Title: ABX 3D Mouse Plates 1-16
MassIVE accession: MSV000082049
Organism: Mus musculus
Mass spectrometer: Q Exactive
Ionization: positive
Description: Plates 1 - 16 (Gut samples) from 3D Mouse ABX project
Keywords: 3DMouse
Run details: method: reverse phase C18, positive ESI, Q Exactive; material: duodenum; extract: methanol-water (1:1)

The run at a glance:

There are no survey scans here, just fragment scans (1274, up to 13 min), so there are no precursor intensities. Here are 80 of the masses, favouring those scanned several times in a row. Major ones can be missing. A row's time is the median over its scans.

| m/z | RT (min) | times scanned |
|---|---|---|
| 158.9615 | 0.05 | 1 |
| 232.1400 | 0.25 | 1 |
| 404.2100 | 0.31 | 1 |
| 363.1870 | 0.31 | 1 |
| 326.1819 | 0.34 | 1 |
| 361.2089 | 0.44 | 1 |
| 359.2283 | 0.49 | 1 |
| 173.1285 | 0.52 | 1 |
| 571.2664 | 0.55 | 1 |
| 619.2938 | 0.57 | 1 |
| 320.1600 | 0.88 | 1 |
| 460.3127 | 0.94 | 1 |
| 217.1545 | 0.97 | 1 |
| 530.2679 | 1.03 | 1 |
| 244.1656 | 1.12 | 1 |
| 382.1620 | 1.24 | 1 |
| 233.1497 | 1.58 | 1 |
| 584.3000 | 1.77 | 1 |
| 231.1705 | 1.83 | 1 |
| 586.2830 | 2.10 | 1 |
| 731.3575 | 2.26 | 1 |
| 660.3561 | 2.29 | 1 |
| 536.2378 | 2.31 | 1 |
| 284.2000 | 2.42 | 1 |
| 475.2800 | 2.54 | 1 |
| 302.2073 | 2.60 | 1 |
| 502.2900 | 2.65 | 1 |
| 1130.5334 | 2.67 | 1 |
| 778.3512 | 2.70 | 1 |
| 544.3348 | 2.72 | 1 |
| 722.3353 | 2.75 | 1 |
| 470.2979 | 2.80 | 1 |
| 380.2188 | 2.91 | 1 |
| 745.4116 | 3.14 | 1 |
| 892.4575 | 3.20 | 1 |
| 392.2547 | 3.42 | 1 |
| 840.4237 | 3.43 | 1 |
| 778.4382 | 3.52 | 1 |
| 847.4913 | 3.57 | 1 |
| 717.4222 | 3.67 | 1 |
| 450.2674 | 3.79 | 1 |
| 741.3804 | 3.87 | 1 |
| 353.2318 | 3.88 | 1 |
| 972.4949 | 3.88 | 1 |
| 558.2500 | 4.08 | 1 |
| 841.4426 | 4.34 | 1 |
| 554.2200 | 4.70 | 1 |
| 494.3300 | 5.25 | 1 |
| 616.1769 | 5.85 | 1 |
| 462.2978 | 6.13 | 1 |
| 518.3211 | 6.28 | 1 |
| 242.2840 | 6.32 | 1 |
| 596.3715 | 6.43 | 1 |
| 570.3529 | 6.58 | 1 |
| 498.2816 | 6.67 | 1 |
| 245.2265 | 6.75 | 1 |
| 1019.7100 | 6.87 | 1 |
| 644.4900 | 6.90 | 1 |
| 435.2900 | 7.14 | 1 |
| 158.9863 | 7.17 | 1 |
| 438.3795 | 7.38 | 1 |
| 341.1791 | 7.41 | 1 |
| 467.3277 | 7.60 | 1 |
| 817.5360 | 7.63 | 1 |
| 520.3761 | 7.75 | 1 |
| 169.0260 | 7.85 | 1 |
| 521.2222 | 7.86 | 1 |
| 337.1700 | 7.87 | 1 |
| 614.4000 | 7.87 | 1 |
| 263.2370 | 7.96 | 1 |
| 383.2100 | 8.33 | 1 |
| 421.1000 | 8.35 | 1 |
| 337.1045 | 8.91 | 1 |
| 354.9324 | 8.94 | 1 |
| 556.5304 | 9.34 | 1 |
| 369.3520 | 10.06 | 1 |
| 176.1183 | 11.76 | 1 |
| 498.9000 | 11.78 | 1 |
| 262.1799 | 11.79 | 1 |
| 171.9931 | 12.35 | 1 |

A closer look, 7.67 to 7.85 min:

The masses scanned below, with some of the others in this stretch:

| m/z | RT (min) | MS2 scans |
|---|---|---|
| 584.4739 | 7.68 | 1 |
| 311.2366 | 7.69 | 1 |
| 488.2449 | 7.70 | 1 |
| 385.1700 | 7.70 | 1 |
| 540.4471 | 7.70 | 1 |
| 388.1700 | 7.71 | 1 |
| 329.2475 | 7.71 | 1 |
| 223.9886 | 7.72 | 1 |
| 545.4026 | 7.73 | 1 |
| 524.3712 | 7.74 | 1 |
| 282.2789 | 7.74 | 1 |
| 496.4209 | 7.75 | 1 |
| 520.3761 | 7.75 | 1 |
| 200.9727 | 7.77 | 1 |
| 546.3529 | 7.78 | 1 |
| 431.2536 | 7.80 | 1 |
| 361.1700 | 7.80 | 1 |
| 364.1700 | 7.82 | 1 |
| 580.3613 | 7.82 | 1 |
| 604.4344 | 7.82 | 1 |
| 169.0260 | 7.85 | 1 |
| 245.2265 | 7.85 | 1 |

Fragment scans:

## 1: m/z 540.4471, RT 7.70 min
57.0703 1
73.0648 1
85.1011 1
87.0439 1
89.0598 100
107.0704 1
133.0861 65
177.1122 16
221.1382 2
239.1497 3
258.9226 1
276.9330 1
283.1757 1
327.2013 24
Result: Tentatively CCCCCCCCCCCCCCOCCOCCOCCOCCOCCOCCOCCO or a related isomer (C28H58O8, [M+NH4]+). Likely class: Organooxygen compounds.
Fragment ions: 327.2013 C14H31O8+

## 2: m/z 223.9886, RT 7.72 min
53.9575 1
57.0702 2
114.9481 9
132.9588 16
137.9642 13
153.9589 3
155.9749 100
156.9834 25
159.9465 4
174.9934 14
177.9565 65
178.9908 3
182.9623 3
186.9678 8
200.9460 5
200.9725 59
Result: Reads as inorganic or metal-containing ion.

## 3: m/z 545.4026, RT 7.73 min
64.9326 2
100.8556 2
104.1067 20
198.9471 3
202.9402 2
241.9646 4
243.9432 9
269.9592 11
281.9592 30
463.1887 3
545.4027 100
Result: Elutes with scan 1, and the two masses fit one molecule, C28H58O8, as [M+NH4]+ there and [M+Na]+ here. So this ion is probably C28H58NaO8+.

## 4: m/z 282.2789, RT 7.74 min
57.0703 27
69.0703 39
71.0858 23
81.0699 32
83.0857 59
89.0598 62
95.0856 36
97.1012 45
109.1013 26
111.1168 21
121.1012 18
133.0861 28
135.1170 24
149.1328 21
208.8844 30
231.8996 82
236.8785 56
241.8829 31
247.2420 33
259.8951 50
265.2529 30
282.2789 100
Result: The ion is C18H36NO+. Likely class: Fatty Acyls.
Fragment ions: 282.2789 C18H36NO+ (precursor); 265.2529 C18H33O+; 247.2420 C18H31+; 149.1328 C11H17+; 135.1170 C10H15+; 121.1012 C9H13+; 111.1168 C8H15+; 109.1013 C8H13+; 97.1012 C7H13+; 95.0856 C7H11+; 83.0857 C6H11+; 81.0699 C6H9+; 71.0858 C5H11+; 69.0703 C5H9+; 57.0703 C4H9+

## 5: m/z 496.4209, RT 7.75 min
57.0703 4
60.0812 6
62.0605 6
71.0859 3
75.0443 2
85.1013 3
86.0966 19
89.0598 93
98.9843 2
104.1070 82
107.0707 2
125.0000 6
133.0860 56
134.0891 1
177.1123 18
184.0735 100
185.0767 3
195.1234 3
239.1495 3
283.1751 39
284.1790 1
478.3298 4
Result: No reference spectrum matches. No confident formula. Small ions: 133.0860 C6H13O3+, 104.1070 C5H14NO+, 89.0598 C4H9O2+, 86.0966 C5H12N+, 62.0605 C2H8NO+, 60.0812 C3H10N+. Often a marker: 133.0860 (polyethylene glycol unit), 104.1070 (choline), 89.0598 (polyethylene glycol unit); isomers are possible.

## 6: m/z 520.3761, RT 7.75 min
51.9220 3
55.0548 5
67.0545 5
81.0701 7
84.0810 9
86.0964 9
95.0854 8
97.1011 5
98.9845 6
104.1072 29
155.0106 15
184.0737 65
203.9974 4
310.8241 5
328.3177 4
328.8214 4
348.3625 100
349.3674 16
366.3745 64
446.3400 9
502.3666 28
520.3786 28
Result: The ion is C27H55NO6P+. Likely class: Glycerophospholipids.
Fragment ions: 520.3786 C27H55NO6P+ (precursor); 502.3666 C27H53NO5P+; 446.3400 C24H49NO4P+; 366.3745 C24H48NO+; 348.3625 C24H46N+; 184.0737 C5H15NO4P+; 155.0106 C3H8O5P+; 104.1072 C5H14NO+; 98.9845 H4O4P+; 97.1011 C7H13+; 95.0854 C7H11+; 86.0964 C5H12N+; 84.0810 C5H10N+; 81.0701 C6H9+; 67.0545 C5H7+; 55.0548 C4H7+

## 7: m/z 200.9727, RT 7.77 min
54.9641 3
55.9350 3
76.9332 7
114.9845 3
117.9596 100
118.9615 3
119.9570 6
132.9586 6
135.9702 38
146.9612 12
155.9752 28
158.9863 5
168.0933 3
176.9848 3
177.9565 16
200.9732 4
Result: Reads as inorganic or metal-containing ion.

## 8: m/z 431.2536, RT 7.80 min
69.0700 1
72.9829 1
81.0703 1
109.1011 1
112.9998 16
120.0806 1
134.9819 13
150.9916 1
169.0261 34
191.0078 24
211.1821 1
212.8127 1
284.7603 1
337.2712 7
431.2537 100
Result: Best ion formula, uncertain: C20H41NaO6P+.
Possible structures for C20H41O6P [M+Na]+ (probability): CCCCCCCCCCCCCCCC1OCC(COP(=O)(O)OC)O1 (in silico): 0.13; other: 0.87
Fragment ions: 431.2537 C20H41NaO6P+ (precursor); 337.2712 C19H38NaO3+; 191.0078 C4H9NaO5P+; 134.9819 CH5NaO4P+

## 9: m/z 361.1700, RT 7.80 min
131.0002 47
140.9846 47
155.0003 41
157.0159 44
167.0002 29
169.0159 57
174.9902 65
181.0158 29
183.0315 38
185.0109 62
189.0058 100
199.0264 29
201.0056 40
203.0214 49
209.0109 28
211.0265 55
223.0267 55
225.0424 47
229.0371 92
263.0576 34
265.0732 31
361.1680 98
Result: Reads as nickel adduct ion (NiC17H35O2S+).

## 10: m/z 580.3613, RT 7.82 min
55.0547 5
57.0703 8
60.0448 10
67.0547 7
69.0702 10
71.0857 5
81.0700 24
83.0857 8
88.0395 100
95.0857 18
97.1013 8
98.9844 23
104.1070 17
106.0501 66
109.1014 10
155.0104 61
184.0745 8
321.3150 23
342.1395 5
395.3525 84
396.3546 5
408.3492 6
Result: A weak lead: LPS 22:1, C28H54NO9P, [M+H]+.
Fragment ions: 408.3492 C25H46NO3+; 395.3525 C25H47O3+; 321.3150 C22H41O+; 155.0104 C3H8O5P+; 109.1014 C8H13+; 106.0501 C3H8NO3+; 104.1070 C5H14NO+; 98.9844 H4O4P+; 97.1013 C7H13+; 95.0857 C7H11+; 88.0395 C3H6NO2+; 83.0857 C6H11+; 81.0700 C6H9+; 71.0857 C5H11+; 69.0702 C5H9+; 67.0547 C5H7+; 60.0448 C2H6NO+; 57.0703 C4H9+; 55.0547 C4H7+

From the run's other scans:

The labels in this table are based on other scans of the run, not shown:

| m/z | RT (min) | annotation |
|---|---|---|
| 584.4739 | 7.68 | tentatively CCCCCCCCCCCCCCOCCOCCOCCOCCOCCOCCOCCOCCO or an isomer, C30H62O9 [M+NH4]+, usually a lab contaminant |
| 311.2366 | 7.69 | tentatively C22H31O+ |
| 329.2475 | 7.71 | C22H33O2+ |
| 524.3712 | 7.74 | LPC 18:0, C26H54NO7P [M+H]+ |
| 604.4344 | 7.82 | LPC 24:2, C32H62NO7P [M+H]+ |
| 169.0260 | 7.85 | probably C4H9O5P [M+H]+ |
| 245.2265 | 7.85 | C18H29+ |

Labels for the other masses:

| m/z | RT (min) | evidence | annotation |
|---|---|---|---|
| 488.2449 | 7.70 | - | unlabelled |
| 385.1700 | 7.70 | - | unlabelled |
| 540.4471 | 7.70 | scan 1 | tentatively CCCCCCCCCCCCCCOCCOCCOCCOCCOCCOCCOCCO or an isomer, C28H58O8 [M+NH4]+, usually a lab contaminant |
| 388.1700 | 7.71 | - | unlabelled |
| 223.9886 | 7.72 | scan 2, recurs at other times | probably an inorganic or metal-containing ion (perhaps background, or a peak's tail) |
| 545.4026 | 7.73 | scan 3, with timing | probably [M+Na]+ of the molecule that gives 540.4471 (tentatively CCCCCCCCCCCCCCOCCOCCOCCOCCOCCOCCOCCO or an isomer), usually a lab contaminant |
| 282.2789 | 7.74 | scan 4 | C18H36NO+ |
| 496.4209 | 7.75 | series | probably an ethoxylated polymer, in a series with steps of C2H4O |
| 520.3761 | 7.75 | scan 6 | C27H55NO6P+ |
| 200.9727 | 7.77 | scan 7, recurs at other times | probably an inorganic or metal-containing ion (perhaps background, or a peak's tail) |
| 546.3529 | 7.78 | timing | probably [M+Na]+ of the molecule that gives 524.3712 (LPC 18:0) |
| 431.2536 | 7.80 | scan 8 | tentatively C20H41NaO6P+ |
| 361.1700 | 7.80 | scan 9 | probably a nickel adduct ion |
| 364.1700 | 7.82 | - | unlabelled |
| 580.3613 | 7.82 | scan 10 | tentatively LPS 22:1, C28H54NO9P [M+H]+ |

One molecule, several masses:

- At 7.70 min, 2 masses probably come from one molecule, tentatively CCCCCCCCCCCCCCOCCOCCOCCOCCOCCOCCOCCO or an isomer (C28H58O8), usually a lab contaminant: 540.4471 [M+NH4]+ and 545.4026 [M+Na]+.
- At 7.74 min, 2 masses probably come from one molecule, LPC 18:0 (C26H54NO7P): 524.3712 [M+H]+ and 546.3529 [M+Na]+.